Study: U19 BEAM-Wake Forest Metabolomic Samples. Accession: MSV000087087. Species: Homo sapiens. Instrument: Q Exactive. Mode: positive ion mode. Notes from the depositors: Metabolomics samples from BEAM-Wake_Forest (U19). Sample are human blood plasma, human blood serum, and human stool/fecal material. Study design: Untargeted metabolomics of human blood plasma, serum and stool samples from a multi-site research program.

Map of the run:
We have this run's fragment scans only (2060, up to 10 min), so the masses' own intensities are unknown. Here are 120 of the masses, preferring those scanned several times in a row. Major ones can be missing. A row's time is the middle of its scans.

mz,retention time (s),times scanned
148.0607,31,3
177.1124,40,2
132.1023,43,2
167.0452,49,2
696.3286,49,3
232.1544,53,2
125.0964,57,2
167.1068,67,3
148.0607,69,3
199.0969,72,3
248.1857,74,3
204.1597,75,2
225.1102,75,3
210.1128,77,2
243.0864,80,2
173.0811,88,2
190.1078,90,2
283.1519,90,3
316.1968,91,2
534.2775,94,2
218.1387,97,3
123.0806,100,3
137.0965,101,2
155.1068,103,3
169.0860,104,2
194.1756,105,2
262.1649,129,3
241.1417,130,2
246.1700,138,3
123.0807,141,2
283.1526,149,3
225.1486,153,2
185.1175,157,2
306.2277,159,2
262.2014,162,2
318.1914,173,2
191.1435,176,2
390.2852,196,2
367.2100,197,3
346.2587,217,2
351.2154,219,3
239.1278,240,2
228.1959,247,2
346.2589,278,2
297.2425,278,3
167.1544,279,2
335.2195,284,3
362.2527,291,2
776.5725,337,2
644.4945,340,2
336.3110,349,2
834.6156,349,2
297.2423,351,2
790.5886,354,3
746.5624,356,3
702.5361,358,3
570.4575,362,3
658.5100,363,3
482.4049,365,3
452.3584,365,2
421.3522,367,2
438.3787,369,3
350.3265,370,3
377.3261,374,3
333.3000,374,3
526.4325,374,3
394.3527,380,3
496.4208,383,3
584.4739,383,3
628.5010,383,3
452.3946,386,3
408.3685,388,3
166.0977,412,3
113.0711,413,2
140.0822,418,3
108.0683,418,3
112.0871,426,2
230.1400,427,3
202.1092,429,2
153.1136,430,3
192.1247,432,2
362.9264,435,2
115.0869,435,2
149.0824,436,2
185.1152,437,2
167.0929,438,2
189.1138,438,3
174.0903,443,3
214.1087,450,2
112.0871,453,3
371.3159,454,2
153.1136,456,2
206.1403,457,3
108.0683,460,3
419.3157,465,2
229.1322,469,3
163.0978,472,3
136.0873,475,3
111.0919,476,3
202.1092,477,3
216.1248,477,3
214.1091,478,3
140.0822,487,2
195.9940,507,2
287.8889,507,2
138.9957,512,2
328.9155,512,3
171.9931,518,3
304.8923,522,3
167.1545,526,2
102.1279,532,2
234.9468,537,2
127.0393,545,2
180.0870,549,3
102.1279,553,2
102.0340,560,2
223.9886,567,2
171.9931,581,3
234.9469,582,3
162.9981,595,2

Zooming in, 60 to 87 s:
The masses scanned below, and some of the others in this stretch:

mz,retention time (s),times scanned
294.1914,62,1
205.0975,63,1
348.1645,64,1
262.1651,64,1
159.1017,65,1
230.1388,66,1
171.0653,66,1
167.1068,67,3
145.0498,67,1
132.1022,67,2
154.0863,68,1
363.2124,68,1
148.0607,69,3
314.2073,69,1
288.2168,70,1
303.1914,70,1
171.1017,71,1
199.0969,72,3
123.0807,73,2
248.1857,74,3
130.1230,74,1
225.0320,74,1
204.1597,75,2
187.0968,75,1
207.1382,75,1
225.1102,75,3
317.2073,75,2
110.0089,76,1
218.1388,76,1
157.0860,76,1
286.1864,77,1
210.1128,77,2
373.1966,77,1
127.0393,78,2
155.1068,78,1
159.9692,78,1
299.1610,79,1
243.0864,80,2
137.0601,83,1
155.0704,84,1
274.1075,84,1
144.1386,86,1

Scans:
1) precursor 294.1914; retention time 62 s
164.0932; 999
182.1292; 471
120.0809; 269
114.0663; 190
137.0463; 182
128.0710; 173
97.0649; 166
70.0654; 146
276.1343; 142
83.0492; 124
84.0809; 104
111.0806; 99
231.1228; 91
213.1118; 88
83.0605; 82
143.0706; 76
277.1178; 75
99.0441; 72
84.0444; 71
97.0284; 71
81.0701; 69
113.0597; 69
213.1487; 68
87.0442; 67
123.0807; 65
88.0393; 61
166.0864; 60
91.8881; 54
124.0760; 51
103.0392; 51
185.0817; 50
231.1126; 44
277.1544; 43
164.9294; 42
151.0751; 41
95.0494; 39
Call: Tentative composition C13H28NO6+. This ion alone may not settle the call.

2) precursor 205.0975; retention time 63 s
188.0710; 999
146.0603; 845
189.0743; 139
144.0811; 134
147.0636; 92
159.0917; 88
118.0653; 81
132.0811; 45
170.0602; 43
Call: [M+H]+ of Tryptophan (C11H12N2O2); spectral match. NC(Cc1c[nH]c2ccccc12)C(=O)O Alternative with the same formula: O=C(O)CNCc1c[nH]c2ccccc12. Compound class: Organoheterocyclic compounds / Indoles and derivatives.
Fragment ions: m/z 188.0710 C11H10NO2+ loss of NH3; m/z 170.0602 C11H8NO+ loss of H2O + NH3; m/z 159.0917 C10H11N2+ loss of CH2O2; m/z 146.0603 C9H8NO+ loss of C2H5NO; m/z 144.0811 C10H10N+ loss of CH3NO2; m/z 132.0811 C9H10N+ loss of C2H3NO2; m/z 118.0653 C8H8N+ loss of C3H5NO2

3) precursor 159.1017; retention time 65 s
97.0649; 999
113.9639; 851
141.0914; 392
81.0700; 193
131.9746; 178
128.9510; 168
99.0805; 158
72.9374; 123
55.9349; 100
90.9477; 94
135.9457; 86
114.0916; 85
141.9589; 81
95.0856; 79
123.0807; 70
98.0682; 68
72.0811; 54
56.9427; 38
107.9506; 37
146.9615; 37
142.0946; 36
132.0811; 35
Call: Likely formula C8H14O3 ([M+H]+, ion C8H15O3+).
Fragment ions: m/z 141.0914 C8H13O2+ loss of H2O; m/z 123.0807 C8H11O+ loss of 2 H2O; m/z 99.0805 C6H11O+ loss of C2H4O2; m/z 97.0649 C6H9O+ loss of C2H6O2; m/z 95.0856 C7H11+ loss of CH2O2 + H2O; m/z 81.0700 C6H9+ loss of C2H6O3

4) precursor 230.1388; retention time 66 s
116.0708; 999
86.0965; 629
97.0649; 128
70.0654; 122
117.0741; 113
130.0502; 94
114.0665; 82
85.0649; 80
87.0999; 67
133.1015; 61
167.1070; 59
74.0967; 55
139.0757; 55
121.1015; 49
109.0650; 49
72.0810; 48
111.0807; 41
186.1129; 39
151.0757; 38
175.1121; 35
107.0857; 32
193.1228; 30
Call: Ion formula C11H20NO4+; adduct and structure open. Likely class: Carboxylic acids and derivatives.
Fragment ions: m/z 167.1070 C10H15O2+ loss of CH5NO2; m/z 139.0757 C8H11O2+ loss of C3H9NO2; m/z 133.1015 C10H13+; m/z 130.0502 C5H8NO3+ loss of C6H12O; m/z 121.1015 C9H13+ loss of C2H7NO4; m/z 116.0708 C5H10NO2+ loss of C6H10O2; m/z 111.0807 C7H11O+ loss of C4H9NO3; m/z 109.0650 C7H9O+ loss of C4H11NO3; m/z 97.0649 C6H9O+ loss of C5H11NO3; m/z 86.0965 C5H12N+ loss of C6H8O4; m/z 85.0649 C5H9O+ loss of C6H11NO3; m/z 74.0967 C4H12N+ loss of C7H8O4; m/z 72.0810 C4H10N+ loss of C7H10O4; m/z 70.0654 C4H8N+ loss of C7H12O4

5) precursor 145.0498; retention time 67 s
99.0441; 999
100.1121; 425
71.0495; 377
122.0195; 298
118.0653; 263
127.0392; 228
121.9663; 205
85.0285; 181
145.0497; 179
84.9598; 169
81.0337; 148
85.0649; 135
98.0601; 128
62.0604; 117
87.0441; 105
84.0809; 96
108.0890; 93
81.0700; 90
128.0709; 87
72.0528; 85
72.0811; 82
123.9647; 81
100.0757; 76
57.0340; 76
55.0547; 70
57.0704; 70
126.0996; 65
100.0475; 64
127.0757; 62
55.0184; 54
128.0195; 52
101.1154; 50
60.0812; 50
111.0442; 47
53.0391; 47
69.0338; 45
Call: Ion formula C6H9O4+; adduct and structure open.
Fragment ions: m/z 145.0497 precursor; m/z 127.0392 C6H7O3+ loss of H2O; m/z 99.0441 C5H7O2+ loss of CH2O2; m/z 87.0441 C4H7O2+ loss of C2H2O2; m/z 85.0285 C4H5O2+ loss of C2H4O2; m/z 81.0337 C5H5O+ loss of CH2O2 + H2O; m/z 71.0495 C4H7O+ loss of C2H2O3; m/z 69.0338 C4H5O+ loss of C2H4O3; m/z 57.0704 C4H9+ loss of C2O4; m/z 57.0340 C3H5O+ loss of C3H4O3; m/z 55.0547 C4H7+ loss of C2H2O4; m/z 55.0184 C3H3O+ loss of C3H6O3; m/z 53.0391 C4H5+ loss of C2H4O4

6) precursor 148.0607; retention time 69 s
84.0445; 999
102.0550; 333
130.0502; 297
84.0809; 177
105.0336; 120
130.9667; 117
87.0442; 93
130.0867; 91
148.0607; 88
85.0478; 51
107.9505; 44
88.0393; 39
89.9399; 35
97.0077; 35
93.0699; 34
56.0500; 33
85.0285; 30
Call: Tentative: glutamic acid (C5H9NO4, [M+H]+), NC(CCC(=O)O)C(=O)O, or a close isomer. (Organic acids and derivatives / Carboxylic acids and derivatives).
Fragment ions: m/z 148.0607 precursor; m/z 130.0502 C5H8NO3+ loss of H2O; m/z 102.0550 C4H8NO2+ loss of CH2O2; m/z 85.0285 C4H5O2+ loss of CH5NO2; m/z 84.0445 C4H6NO+ loss of CH2O2 + H2O; m/z 56.0500 C3H6N+ loss of C2H4O4

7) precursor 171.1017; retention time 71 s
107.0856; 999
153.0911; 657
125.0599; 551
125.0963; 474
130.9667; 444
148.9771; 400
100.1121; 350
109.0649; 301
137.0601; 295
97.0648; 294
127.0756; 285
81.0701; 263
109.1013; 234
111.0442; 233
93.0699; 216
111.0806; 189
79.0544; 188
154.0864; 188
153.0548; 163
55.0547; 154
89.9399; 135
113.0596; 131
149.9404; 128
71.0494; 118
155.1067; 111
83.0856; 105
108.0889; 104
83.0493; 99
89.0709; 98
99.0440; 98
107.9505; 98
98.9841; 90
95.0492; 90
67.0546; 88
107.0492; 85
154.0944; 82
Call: Likely formula C9H14O3 ([M+H]+, ion C9H15O3+).
Fragment ions: m/z 153.0911 C9H13O2+ loss of H2O; m/z 137.0601 C8H9O2+; m/z 127.0756 C7H11O2+ loss of C2H4O; m/z 125.0963 C8H13O+ loss of CH2O2; m/z 125.0599 C7H9O2+ loss of C2H6O; m/z 113.0596 C6H9O2+ loss of C3H6O; m/z 111.0806 C7H11O+ loss of C2H4O2; m/z 111.0442 C6H7O2+ loss of C3H8O; m/z 109.1013 C8H13+ loss of CH2O3; m/z 109.0649 C7H9O+ loss of C2H6O2; m/z 107.0856 C8H11+ loss of CH2O2 + H2O; m/z 107.0492 C7H7O+; m/z 99.0440 C5H7O2+ loss of C4H8O; m/z 97.0648 C6H9O+ loss of C3H6O2; m/z 95.0492 C6H7O+ loss of C3H8O2; m/z 93.0699 C7H9+ loss of C2H6O3; m/z 83.0856 C6H11+ loss of C3H4O3; m/z 83.0493 C5H7O+ loss of C4H8O2; m/z 81.0701 C6H9+ loss of C3H6O3; m/z 79.0544 C6H7+ loss of C3H8O3; m/z 71.0494 C4H7O+ loss of C5H8O2; m/z 67.0546 C5H7+ loss of C4H8O3; m/z 55.0547 C4H7+ loss of C5H8O3

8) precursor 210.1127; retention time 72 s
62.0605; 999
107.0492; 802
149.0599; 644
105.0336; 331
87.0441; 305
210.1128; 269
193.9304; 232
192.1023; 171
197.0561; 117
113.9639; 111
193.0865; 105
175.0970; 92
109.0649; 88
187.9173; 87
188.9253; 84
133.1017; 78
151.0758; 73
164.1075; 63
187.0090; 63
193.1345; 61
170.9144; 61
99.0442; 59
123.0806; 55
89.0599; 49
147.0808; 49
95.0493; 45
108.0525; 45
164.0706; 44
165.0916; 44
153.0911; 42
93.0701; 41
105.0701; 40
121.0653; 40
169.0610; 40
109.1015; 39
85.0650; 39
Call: Ion formula C11H16NO3+; adduct and structure open.
Fragment ions: m/z 210.1128 precursor; m/z 193.0865 C11H13O3+ loss of NH3; m/z 192.1023 C11H14NO2+ loss of H2O; m/z 165.0916 C10H13O2+ loss of CH3NO; m/z 164.1075 C10H14NO+ loss of CH2O2; m/z 164.0706 C9H10NO2+ loss of C2H6O; m/z 153.0911 C9H13O2+ loss of C2H3NO; m/z 151.0758 C9H11O2+ loss of C2H5NO; m/z 149.0599 C9H9O2+ loss of C2H7NO; m/z 147.0808 C10H11O+ loss of CH5NO2; m/z 133.1017 C10H13+ loss of CH3NO3; m/z 123.0806 C8H11O+ loss of C3H5NO2; m/z 109.0649 C7H9O+ loss of C4H7NO2; m/z 107.0492 C7H7O+ loss of C4H9NO2; m/z 105.0701 C8H9+ loss of C3H7NO3; m/z 105.0336 C7H5O+ loss of C4H11NO2; m/z 99.0442 C5H7O2+ loss of C6H9NO; m/z 95.0493 C6H7O+ loss of C5H9NO2; m/z 93.0701 C7H9+ loss of C4H7NO3; m/z 87.0441 C4H7O2+ loss of C7H9NO; m/z 62.0605 C2H8NO+ loss of C9H8O2
Candidates for C11H15NO3 [M+H]+, with the chance of each: 6% NCCOC(=O)CCc1ccccc1O; 5% N-(2-hydroxyethyl)-3-(4-hydroxyphenyl)propanamide, O=C(CCc1ccc(O)cc1)NCCO; 4% N-(2-hydroxyethyl)-3-(2-hydroxyphenyl)propanamide, O=C(CCc1ccccc1O)NCCO; 85% something else

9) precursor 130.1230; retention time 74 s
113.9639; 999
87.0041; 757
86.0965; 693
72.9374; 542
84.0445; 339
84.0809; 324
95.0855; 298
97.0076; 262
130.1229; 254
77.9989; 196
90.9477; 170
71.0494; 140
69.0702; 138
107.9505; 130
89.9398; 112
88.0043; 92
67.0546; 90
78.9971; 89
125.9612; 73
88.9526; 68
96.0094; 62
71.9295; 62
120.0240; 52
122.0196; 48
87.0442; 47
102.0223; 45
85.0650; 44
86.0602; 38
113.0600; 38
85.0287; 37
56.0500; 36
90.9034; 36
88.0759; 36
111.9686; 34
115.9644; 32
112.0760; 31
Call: Tentative composition C7H16NO+. This spectrum alone may not be enough to confirm it. Much of the strong signal is not assigned to this ion.

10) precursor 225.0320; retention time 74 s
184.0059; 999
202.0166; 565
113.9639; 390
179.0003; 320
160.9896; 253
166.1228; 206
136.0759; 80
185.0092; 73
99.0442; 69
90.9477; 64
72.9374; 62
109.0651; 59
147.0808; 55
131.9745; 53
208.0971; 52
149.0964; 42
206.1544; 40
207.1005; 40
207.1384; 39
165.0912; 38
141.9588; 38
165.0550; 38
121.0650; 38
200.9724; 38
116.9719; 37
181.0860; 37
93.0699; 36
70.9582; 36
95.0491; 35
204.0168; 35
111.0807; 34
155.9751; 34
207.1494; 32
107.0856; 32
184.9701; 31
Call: Probably not a sample metabolite as such: iron adduct ion, FeC8H13N2O2+.

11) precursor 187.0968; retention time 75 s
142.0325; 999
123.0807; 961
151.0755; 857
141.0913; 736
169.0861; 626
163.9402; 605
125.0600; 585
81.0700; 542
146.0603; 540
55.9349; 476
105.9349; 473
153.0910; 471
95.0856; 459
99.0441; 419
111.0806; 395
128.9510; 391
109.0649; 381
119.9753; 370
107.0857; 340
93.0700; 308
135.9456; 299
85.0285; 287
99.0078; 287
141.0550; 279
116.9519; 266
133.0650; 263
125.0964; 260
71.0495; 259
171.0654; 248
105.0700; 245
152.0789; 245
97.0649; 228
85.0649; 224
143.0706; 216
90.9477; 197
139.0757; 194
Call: Tentative composition C9H15O4+.
Fragment ions: m/z 171.0654 C8H11O4+ loss of CH4; m/z 169.0861 C9H13O3+ loss of H2O; m/z 151.0755 C9H11O2+ loss of 2 H2O; m/z 143.0706 C7H11O3+ loss of C2H4O; m/z 141.0913 C8H13O2+ loss of CH2O2; m/z 141.0550 C7H9O3+ loss of C2H6O; m/z 139.0757 C8H11O2+ loss of CH4O2; m/z 133.0650 C9H9O+ loss of 3 H2O; m/z 125.0964 C8H13O+ loss of CH2O3; m/z 125.0600 C7H9O2+ loss of C2H6O2; m/z 123.0807 C8H11O+ loss of CH2O2 + H2O; m/z 111.0806 C7H11O+ loss of C2H4O3; m/z 109.0649 C7H9O+ loss of C2H6O3; m/z 107.0857 C8H11+ loss of CH4O4; m/z 105.0700 C8H9+; m/z 99.0441 C5H7O2+ loss of C4H8O2; m/z 99.0078 C4H3O3+ loss of C5H12O; m/z 97.0649 C6H9O+ loss of C3H6O3; m/z 95.0856 C7H11+ loss of C2H4O4; m/z 93.0700 C7H9+ loss of C2H6O4; m/z 85.0649 C5H9O+ loss of C4H6O3; m/z 85.0285 C4H5O2+ loss of C5H10O2; m/z 81.0700 C6H9+ loss of C3H6O4; m/z 71.0495 C4H7O+ loss of C5H8O3

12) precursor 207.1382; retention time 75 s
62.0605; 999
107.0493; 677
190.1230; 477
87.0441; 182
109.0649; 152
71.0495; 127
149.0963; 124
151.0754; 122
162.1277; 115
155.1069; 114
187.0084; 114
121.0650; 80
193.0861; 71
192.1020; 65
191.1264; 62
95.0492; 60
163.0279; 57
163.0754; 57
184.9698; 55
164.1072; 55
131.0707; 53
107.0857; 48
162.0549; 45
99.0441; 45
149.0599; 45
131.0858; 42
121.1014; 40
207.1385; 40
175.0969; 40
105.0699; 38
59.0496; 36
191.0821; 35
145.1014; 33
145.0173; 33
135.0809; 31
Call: Tentative composition C13H19O2+. Much of the strong signal is not assigned to this ion.

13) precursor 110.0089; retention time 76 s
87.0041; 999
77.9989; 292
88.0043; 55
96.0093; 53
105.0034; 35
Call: Probably not a sample metabolite as such: magnesium adduct ion, MgC3H4NO2+.

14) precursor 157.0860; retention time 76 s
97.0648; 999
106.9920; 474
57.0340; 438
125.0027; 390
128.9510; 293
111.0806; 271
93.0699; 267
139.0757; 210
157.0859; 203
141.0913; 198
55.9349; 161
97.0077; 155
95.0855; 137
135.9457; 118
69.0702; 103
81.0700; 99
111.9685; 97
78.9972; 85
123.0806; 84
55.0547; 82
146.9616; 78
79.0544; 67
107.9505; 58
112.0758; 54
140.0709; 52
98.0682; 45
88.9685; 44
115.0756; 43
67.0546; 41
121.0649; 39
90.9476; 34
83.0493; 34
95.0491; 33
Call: Likely formula C8H12O3 ([M+H]+, ion C8H13O3+).
Fragment ions: m/z 157.0859 precursor; m/z 139.0757 C8H11O2+ loss of H2O; m/z 115.0756 C6H11O2+ loss of C2H2O; m/z 111.0806 C7H11O+ loss of CH2O2; m/z 97.0648 C6H9O+ loss of C2H4O2; m/z 95.0855 C7H11+ loss of CH2O3; m/z 93.0699 C7H9+ loss of CH2O2 + H2O; m/z 81.0700 C6H9+ loss of C2H4O3; m/z 79.0544 C6H7+ loss of C2H6O3; m/z 69.0702 C5H9+ loss of C3H4O3; m/z 67.0546 C5H7+ loss of C3H6O3; m/z 57.0340 C3H5O+ loss of C5H8O2; m/z 55.0547 C4H7+ loss of C4H6O3

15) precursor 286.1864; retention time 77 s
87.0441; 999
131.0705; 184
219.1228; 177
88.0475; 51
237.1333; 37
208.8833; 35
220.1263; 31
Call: Likely formula C11H24O7 ([M+NH4]+, ion C11H28NO7+).
Fragment ions: m/z 219.1228 C10H19O5+; m/z 131.0705 C6H11O3+; m/z 87.0441 C4H7O2+
Candidates for C11H24O7 [M+NH4]+, with the chance of each: 15% COC(O)COCCOCCOCCOCCO; 85% something else

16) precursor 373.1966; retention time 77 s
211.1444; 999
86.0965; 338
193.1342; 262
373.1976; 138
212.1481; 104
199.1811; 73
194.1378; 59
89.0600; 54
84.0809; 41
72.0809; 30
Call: Tentative composition C17H29N2O7+.
Fragment ions: m/z 373.1976 precursor; m/z 211.1444 C11H19N2O2+ loss of C6H10O5; m/z 199.1811 C11H23N2O+ loss of C6H6O6; m/z 193.1342 C11H17N2O+ loss of C6H12O6; m/z 89.0600 C4H9O2+; m/z 86.0965 C5H12N+; m/z 84.0809 C5H10N+

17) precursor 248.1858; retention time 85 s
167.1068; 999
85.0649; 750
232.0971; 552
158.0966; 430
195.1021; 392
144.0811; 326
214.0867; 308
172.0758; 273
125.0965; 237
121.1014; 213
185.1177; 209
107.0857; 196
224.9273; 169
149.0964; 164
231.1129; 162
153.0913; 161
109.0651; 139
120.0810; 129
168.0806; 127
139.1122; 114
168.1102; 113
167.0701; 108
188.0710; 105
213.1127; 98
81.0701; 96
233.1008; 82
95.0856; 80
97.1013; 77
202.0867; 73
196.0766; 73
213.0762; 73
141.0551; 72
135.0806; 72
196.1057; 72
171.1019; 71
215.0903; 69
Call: Likely formula C12H22O4 ([M+NH4]+, ion C12H26NO4+).
Fragment ions: m/z 185.1177 C10H17O3+; m/z 171.1019 C9H15O3+; m/z 167.1068 C10H15O2+; m/z 153.0913 C9H13O2+; m/z 149.0964 C10H13O+; m/z 139.1122 C9H15O+; m/z 135.0806 C9H11O+; m/z 125.0965 C8H13O+; m/z 121.1014 C9H13+; m/z 109.0651 C7H9O+; m/z 107.0857 C8H11+; m/z 97.1013 C7H13+ loss of C5H13NO4; m/z 95.0856 C7H11+; m/z 85.0649 C5H9O+ loss of C7H17NO3; m/z 81.0701 C6H9+

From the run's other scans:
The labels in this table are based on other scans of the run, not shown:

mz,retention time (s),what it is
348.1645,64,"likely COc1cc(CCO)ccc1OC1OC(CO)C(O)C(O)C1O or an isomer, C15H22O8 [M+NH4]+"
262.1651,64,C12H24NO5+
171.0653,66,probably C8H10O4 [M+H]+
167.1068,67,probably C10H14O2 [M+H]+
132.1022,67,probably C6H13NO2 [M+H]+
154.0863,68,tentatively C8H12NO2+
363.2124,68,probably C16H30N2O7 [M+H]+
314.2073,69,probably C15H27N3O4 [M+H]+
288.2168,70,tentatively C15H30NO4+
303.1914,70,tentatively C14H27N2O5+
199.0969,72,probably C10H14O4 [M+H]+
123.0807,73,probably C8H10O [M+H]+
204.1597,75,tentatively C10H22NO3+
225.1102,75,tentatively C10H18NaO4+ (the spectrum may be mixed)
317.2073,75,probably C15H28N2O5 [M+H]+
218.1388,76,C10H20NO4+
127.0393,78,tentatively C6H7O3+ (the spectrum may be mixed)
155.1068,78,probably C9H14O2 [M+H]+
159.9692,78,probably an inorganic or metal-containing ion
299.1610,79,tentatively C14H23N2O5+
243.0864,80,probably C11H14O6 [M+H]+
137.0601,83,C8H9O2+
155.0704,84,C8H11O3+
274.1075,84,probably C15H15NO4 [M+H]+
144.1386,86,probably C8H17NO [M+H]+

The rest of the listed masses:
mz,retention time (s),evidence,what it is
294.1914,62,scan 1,tentatively C13H28NO6+
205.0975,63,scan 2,"putatively Tryptophan or an isomer, C11H12N2O2 [M+H]+"
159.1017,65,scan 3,probably C8H14O3 [M+H]+
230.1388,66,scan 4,C11H20NO4+
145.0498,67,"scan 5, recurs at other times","C6H9O4+ (perhaps background, or a peak's tail)"
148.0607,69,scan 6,"tentatively glutamic acid or an isomer, C5H9NO4 [M+H]+"
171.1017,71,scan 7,probably C9H14O3 [M+H]+
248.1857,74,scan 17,probably C12H22O4 [M+NH4]+
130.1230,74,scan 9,tentatively C7H16NO+ (the spectrum may be mixed)
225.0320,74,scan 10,probably an iron adduct ion
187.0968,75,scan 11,tentatively C9H15O4+
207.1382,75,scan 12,tentatively C13H19O2+ (the spectrum may be mixed)
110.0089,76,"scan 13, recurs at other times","probably a magnesium adduct ion (perhaps background, or a peak's tail)"
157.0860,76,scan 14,probably C8H12O3 [M+H]+
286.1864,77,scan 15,probably C11H24O7 [M+NH4]+
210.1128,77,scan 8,C11H16NO3+
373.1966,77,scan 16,tentatively C17H29N2O7+